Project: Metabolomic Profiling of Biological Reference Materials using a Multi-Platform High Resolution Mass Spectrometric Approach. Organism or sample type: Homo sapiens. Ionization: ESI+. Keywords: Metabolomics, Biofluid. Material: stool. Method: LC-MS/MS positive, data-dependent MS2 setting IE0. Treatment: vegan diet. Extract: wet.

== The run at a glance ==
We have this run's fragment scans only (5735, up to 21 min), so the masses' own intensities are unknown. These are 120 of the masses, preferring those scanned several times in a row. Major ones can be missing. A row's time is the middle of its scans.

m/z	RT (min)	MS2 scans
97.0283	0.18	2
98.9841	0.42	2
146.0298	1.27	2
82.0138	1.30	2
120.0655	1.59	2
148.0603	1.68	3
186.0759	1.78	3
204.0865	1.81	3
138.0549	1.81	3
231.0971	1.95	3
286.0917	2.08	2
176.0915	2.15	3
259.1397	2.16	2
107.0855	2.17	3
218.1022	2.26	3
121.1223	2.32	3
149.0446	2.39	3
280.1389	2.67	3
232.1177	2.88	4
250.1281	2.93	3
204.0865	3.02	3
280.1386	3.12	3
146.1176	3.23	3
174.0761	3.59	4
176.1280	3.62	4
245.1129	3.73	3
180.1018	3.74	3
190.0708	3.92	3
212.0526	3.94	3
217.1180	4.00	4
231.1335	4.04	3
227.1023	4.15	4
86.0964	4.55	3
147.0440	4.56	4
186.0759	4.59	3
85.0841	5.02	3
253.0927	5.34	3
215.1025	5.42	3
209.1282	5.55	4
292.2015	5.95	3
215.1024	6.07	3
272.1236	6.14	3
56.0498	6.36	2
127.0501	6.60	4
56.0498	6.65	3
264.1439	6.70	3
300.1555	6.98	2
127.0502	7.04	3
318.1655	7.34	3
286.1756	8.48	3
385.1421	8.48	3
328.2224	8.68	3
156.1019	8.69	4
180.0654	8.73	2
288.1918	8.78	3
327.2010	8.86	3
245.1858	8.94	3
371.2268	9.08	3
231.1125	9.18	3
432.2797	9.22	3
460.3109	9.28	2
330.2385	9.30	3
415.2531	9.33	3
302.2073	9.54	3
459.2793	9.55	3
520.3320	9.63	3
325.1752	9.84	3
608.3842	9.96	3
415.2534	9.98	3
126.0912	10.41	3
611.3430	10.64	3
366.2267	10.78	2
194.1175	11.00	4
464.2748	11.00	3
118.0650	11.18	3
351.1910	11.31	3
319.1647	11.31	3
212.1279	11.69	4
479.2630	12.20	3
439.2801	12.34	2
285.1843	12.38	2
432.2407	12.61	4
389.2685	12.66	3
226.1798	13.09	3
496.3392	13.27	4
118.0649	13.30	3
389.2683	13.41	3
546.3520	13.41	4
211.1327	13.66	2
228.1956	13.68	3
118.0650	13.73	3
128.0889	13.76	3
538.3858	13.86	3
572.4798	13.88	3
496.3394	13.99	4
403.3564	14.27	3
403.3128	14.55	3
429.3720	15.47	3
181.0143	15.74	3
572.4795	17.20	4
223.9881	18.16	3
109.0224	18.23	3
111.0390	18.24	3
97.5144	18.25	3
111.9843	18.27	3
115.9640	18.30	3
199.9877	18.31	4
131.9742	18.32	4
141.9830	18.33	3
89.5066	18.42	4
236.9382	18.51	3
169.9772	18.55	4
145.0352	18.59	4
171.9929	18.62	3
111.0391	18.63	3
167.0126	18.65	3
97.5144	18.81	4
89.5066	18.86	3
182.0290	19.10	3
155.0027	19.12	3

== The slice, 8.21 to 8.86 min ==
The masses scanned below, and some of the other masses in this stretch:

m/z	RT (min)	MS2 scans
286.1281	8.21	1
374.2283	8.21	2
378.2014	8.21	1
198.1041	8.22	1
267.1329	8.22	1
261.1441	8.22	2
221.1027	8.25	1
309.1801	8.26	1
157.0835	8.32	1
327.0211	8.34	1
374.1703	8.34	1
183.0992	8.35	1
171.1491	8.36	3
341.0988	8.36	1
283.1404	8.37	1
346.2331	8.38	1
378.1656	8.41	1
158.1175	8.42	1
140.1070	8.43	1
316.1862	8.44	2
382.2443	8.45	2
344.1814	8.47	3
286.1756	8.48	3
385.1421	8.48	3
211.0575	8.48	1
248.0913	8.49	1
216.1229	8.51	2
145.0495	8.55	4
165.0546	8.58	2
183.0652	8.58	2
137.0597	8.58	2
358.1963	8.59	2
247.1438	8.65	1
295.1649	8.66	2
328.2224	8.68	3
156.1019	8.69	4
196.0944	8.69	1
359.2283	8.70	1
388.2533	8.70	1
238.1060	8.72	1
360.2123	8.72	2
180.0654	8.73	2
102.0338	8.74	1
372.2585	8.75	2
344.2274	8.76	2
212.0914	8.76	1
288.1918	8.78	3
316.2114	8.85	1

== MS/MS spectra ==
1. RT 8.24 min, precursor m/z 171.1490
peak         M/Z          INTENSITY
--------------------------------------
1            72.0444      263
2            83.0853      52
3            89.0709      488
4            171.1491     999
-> Likely formula C9H18N2O ([M+H]+, ion C9H19N2O+). (p = 0.90).
Annotated peaks: 171.1491 = C9H19N2O+ (precursor) | 89.0709 = C3H9N2O+ | 83.0853 = C6H11+ | 72.0444 = C3H6NO+
Chance of each structure for C9H18N2O [M+H]+: 3-Cyclohexyl-1,1-dimethylurea, CN(C)C(=O)NC1CCCCC1 (0.28) | something else (0.72)

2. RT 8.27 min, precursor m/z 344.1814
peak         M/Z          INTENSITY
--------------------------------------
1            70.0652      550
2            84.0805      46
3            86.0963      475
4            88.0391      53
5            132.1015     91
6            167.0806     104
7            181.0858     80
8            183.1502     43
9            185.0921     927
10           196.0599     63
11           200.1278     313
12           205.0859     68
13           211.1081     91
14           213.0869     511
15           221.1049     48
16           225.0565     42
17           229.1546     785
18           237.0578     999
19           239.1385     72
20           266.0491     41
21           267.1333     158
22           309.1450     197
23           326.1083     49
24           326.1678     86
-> Precursor loses H2O + NH3 to 309.1450. Small ions: 132.1015 C6H14NO2+, 88.0391 C3H6NO2+, 86.0963 C5H12N+, 70.0652 C4H8N+. Commonly read as 86.0963 (leucine or isoleucine immonium), 70.0652 (proline immonium), though other structures fit. No confident formula. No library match.

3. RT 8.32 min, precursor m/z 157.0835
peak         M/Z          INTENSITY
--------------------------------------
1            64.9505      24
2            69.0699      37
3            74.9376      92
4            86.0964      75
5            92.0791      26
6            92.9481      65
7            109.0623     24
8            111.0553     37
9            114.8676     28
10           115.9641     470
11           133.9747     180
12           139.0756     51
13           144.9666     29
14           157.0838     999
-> Small ions: 111.0553 C5H7N2O+. No confident formula. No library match.

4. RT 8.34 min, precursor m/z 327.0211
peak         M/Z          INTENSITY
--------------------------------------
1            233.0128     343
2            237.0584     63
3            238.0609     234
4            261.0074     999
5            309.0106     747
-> [M+H]+ of C11H10N4O4S2; best candidate, uncertain: Hirudonucleodisulfide b, CSc1c(C(O)CO)sc2nc3[nH]c(=O)[nH]c(=O)c3nc12. (p = 0.67). Likely class: Pteridines and derivatives.
Annotated peaks: 309.0106 = C11H9N4O3S2+ | 233.0128 = C9H5N4O2S+
Chance of each structure for C11H10N4O4S2 [M+H]+: Hirudonucleodisulfide b, CSc1c(C(O)CO)sc2nc3[nH]c(=O)[nH]c(=O)c3nc12 (0.67) | something else (0.33)

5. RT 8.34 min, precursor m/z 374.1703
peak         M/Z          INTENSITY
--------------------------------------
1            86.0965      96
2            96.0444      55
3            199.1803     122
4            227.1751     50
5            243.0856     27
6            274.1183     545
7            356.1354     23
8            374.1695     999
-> Ion formula probably C19H24N3O5+. This ion alone may not settle the call. (p = 0.66).
Annotated peaks: 374.1695 = C19H24N3O5+ (precursor) | 274.1183 = C14H16N3O3+ | 96.0444 = C5H6NO+ | 86.0965 = C5H12N+

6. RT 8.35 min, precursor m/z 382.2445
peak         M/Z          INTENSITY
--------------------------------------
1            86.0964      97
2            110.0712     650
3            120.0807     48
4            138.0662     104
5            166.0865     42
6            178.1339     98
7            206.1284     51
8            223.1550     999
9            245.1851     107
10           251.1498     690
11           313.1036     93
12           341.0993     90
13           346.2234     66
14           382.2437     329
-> Likely formula C18H31N5O4 ([M+H]+, ion C18H32N5O4+). (p = 0.97). Likely class: Polypeptides.
Annotated peaks: 382.2437 = C18H32N5O4+ (precursor) | 346.2234 = C18H28N5O2+ | 251.1498 = C12H19N4O2+ | 245.1851 = C12H25N2O3+ | 223.1550 = C11H19N4O+ | 206.1284 = C11H16N3O+ | 178.1339 = C10H16N3+ | 166.0865 = C9H12NO2+ | 138.0662 = C6H8N3O+ | 120.0807 = C8H10N+ | 110.0712 = C5H8N3+ | 86.0964 = C5H12N+
Chance of each structure for C18H31N5O4 [M+H]+: CC(C)CC(NC(=O)C(CC(C)C)NC(=O)C(N)Cc1cnc[nH]1)C(=O)O (0.16) | CCC(C)C(NC(=O)C(CC(C)C)NC(=O)C(N)Cc1cnc[nH]1)C(=O)O (0.08) | CCC(C)C(NC(=O)C(NC(=O)C(N)Cc1cnc[nH]1)C(C)CC)C(=O)O (0.08) | CCC(C)C(NC(=O)C(N)Cc1cnc[nH]1)C(=O)NC(CC(C)C)C(=O)O (0.06) | something else (0.62)

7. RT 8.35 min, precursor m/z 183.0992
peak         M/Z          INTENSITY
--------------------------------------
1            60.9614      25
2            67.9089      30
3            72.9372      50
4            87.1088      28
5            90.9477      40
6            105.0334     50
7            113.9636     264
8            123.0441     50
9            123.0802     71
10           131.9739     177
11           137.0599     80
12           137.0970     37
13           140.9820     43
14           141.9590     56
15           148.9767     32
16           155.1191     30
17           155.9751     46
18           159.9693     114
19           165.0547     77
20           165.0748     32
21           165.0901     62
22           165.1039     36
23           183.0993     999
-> Likely inorganic or metal-containing ion. This scan alone may not settle the call. (p = 0.78)

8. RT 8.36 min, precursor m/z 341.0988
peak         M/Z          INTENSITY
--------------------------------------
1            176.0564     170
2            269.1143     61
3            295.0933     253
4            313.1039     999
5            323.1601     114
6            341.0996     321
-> [M+H]+ of C15H12N6O4; best candidate, uncertain: Nc1nc2ncc(CN(C=O)c3ccc(C(=O)O)cc3)nc2c(=O)[nH]1. (p = 0.55).
Annotated peaks: 341.0996 = C15H13N6O4+ (precursor) | 313.1039 = C14H13N6O3+ | 295.0933 = C14H11N6O2+ | 269.1143 = C13H13N6O+ | 176.0564 = C7H6N5O+
Chance of each structure for C15H12N6O4 [M+H]+: Nc1nc2ncc(CN(C=O)c3ccc(C(=O)O)cc3)nc2c(=O)[nH]1 (0.55) | Nc1nc2ncc(CNc3ccc(C(=O)C(=O)O)cc3)nc2c(=O)[nH]1 (0.05) | something else (0.40)

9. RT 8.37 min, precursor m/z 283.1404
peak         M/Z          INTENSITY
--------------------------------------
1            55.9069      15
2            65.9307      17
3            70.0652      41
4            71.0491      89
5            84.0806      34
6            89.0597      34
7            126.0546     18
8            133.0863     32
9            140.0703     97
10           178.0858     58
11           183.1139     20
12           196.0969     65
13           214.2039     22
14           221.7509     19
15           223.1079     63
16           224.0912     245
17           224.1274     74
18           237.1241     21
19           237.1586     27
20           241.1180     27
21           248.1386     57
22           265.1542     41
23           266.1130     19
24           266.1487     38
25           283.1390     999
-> Candidate ion formulas, none certain: C12H19N4O4+, score 0.72. If right, neutral C12H18N4O4, [M+H]+. If C12H19N4O4+: assigned ions: 266.1130 C12H16N3O4+, 241.1180 C11H17N2O4+, 224.0912 C11H14NO4+, 223.1079 C11H15N2O3+, 196.0969 C10H14NO3+, 178.0858 C10H12NO2+, 140.0703 C7H10NO2+, 133.0863 C6H13O3+, 126.0546 C6H8NO2+, 89.0597 C4H9O2+, 84.0806 C5H10N+, 71.0491 C4H7O+, 70.0652 C4H8N+. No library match.

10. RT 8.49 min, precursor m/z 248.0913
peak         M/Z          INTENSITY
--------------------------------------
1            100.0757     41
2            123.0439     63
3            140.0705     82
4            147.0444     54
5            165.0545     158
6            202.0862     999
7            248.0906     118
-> Likely formula C13H13NO4 ([M+H]+, ion C13H14NO4+). (p = 0.94).
Annotated peaks: 248.0906 = C13H14NO4+ (precursor) | 202.0862 = C12H12NO2+ | 165.0545 = C9H9O3+ | 147.0444 = C9H7O2+ | 140.0705 = C7H10NO2+ | 123.0439 = C7H7O2+ | 100.0757 = C5H10NO+
Chance of each structure for C13H13NO4 [M+H]+: 2-(but-2-ynoylamino)-3-(4-hydroxyphenyl)propanoic acid, CC#CC(=O)NC(Cc1ccc(O)cc1)C(=O)O (0.40) | something else (0.60)

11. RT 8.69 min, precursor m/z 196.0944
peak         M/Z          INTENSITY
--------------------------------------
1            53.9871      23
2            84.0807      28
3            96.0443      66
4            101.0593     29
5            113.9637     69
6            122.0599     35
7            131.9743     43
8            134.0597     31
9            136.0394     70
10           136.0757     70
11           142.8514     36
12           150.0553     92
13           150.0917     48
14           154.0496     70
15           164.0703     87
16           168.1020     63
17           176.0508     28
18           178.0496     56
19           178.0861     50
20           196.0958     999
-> Ion formula probably C8H15NNaO3+. This ion alone may not settle the call.

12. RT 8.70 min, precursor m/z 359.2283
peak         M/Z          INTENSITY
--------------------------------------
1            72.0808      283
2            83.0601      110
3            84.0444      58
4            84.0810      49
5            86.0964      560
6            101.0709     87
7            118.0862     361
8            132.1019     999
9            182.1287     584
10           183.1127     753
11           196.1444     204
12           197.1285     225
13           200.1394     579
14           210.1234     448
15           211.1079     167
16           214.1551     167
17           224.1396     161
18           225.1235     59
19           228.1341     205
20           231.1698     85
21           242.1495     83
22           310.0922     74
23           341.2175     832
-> [M+H]+ of C16H30N4O5; a weak lead is Gln-Val-Leu, CC(C)CC(NC(=O)C(NC(=O)C(N)CCC(N)=O)C(C)C)C(=O)O or something close to it. (p = 0.50).
Annotated peaks: 341.2175 = C16H29N4O4+ | 242.1495 = C11H20N3O3+ | 231.1698 = C11H23N2O3+ | 228.1341 = C10H18N3O3+ | 225.1235 = C11H17N2O3+ | 224.1396 = C11H18N3O2+ | 214.1551 = C10H20N3O2+ | 211.1079 = C10H15N2O3+ | 210.1234 = C10H16N3O2+ | 200.1394 = C9H18N3O2+ | 197.1285 = C10H17N2O2+ | 196.1444 = C10H18N3O+ | 183.1127 = C9H15N2O2+ | 182.1287 = C9H16N3O+ | 132.1019 = C6H14NO2+ | 118.0862 = C5H12NO2+ | 101.0709 = C4H9N2O+ | 86.0964 = C5H12N+ | 84.0810 = C5H10N+ | 84.0444 = C4H6NO+ | 83.0601 = C4H7N2+ | 72.0808 = C4H10N+

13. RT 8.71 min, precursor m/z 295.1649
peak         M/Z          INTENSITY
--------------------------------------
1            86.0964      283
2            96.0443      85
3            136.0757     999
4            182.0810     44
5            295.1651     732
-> [M+H]+ of C15H22N2O4; probably Ile-Tyr, CCC(C)C(N)C(=O)NC(Cc1ccc(O)cc1)C(=O)O or a near isomer. (p = 0.74).
Annotated peaks: 295.1651 = C15H23N2O4+ (precursor) | 182.0810 = C9H12NO3+ | 136.0757 = C8H10NO+ | 96.0443 = C5H6NO+ | 86.0964 = C5H12N+

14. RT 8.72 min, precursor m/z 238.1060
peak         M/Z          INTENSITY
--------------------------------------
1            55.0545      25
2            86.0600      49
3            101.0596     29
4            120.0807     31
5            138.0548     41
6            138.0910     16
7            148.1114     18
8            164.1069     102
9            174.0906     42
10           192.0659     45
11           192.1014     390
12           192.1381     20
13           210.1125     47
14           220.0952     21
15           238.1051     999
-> Precursor loses CH2O2 to 192.1014, CH2O2 + H2O to 174.0906, C2H2O3 to 164.1069. Small ions: 164.1069 C10H14NO+, 138.0548 C7H8NO2+, 120.0807 C8H10N+, 101.0596 C5H9O2+, 86.0600 C4H8NO+, 55.0545 C4H7+. No confident formula. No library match.

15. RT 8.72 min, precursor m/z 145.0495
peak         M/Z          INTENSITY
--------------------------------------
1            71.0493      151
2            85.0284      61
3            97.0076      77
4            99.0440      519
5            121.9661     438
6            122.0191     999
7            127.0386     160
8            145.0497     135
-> The ion is C6H9O4+. Some main peaks are unassigned, so the spectrum may be mixed.

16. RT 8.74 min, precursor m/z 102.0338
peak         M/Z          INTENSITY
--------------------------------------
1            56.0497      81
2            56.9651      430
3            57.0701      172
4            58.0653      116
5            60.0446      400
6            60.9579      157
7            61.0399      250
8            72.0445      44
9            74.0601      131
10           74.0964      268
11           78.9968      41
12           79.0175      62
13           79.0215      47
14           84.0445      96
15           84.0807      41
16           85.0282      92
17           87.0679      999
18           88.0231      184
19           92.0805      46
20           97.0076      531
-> Ion formula probably C7H4N+. This ion alone may not settle the call.

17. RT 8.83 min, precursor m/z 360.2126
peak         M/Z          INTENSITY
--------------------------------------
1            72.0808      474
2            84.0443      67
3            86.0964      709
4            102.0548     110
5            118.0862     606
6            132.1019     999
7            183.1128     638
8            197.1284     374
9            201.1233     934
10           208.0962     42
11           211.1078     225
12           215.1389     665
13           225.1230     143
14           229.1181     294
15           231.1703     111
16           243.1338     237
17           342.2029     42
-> [M+H]+ of C16H29N3O6; a weak lead is Glu-Ile-Val, CCC(C)C(NC(=O)C(N)CCC(=O)O)C(=O)NC(C(=O)O)C(C)C or something close to it. (p = 0.51).
Annotated peaks: 342.2029 = C16H28N3O5+ | 243.1338 = C11H19N2O4+ | 231.1703 = C11H23N2O3+ | 229.1181 = C10H17N2O4+ | 225.1230 = C11H17N2O3+ | 215.1389 = C10H19N2O3+ | 211.1078 = C10H15N2O3+ | 201.1233 = C9H17N2O3+ | 197.1284 = C10H17N2O2+ | 183.1128 = C9H15N2O2+ | 132.1019 = C6H14NO2+ | 118.0862 = C5H12NO2+ | 102.0548 = C4H8NO2+ | 86.0964 = C5H12N+ | 84.0443 = C4H6NO+ | 72.0808 = C4H10N+
Chance of each structure for C16H29N3O6 [M+H]+: Glu-Ile-Val, CCC(C)C(NC(=O)C(N)CCC(=O)O)C(=O)NC(C(=O)O)C(C)C (0.34) | Glu-Leu-Val, CC(C)CC(NC(=O)C(N)CCC(=O)O)C(=O)NC(C(=O)O)C(C)C (0.09) | something else (0.57)

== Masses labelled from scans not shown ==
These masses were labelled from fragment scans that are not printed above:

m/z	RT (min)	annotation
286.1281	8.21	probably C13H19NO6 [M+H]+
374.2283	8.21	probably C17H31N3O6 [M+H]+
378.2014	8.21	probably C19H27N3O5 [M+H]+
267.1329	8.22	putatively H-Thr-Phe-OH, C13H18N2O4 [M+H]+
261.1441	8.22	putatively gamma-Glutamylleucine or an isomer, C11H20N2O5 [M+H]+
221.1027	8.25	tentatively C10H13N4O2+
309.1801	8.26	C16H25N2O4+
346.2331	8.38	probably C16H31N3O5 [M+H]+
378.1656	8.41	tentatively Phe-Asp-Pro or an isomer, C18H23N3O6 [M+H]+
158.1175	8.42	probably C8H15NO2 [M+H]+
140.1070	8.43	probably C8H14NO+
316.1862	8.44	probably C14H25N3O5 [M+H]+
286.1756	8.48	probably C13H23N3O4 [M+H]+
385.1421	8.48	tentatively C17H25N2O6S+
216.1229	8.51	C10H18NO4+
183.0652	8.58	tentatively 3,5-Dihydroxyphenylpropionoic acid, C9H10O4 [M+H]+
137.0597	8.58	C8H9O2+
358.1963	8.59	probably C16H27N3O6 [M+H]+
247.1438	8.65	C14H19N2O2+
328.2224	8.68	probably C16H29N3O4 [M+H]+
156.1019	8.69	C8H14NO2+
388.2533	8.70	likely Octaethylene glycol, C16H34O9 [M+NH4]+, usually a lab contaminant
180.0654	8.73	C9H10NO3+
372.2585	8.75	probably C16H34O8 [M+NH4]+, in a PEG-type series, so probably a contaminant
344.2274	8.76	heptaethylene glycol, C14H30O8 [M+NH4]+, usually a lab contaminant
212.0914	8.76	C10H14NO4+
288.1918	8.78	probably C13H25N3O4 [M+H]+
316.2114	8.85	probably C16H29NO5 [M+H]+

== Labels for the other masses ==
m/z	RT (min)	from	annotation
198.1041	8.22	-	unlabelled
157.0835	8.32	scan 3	unlabelled
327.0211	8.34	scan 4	tentatively Hirudonucleodisulfide b, C11H10N4O4S2 [M+H]+
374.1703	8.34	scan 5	tentatively C19H24N3O5+
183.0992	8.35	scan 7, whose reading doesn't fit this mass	unlabelled
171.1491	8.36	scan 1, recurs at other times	probably C9H18N2O [M+H]+ (perhaps background, or a peak's tail)
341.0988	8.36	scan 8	tentatively Nc1nc2ncc(CN(C=O)c3ccc(C(=O)O)cc3)nc2c(=O)[nH]1, C15H12N6O4 [M+H]+
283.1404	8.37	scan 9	unlabelled
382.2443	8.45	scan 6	probably C18H31N5O4 [M+H]+
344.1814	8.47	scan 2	unlabelled
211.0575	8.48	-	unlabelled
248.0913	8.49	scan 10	probably C13H13NO4 [M+H]+
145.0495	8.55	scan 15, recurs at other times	probably C6H9O4+ (the spectrum may be mixed) (perhaps background, or a peak's tail)
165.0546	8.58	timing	probably [M+H-H2O]+ of the molecule that gives 183.0652 (tentatively 3,5-Dihydroxyphenylpropionoic acid)
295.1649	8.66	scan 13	likely Ile-Tyr or an isomer, C15H22N2O4 [M+H]+
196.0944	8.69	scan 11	tentatively C8H15NNaO3+
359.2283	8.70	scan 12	tentatively Gln-Val-Leu or an isomer, C16H30N4O5 [M+H]+
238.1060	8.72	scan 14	unlabelled
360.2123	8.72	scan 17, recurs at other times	tentatively Glu-Ile-Val or an isomer, C16H29N3O6 [M+H]+ (perhaps background, or a peak's tail)
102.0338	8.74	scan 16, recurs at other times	tentatively C7H4N+ (perhaps background, or a peak's tail)

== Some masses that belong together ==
- At 8.58 min, 2 masses probably come from one molecule, tentatively 3,5-Dihydroxyphenylpropionoic acid (C9H10O4): 183.0652 [M+H]+ and 165.0546 [M+H-H2O]+.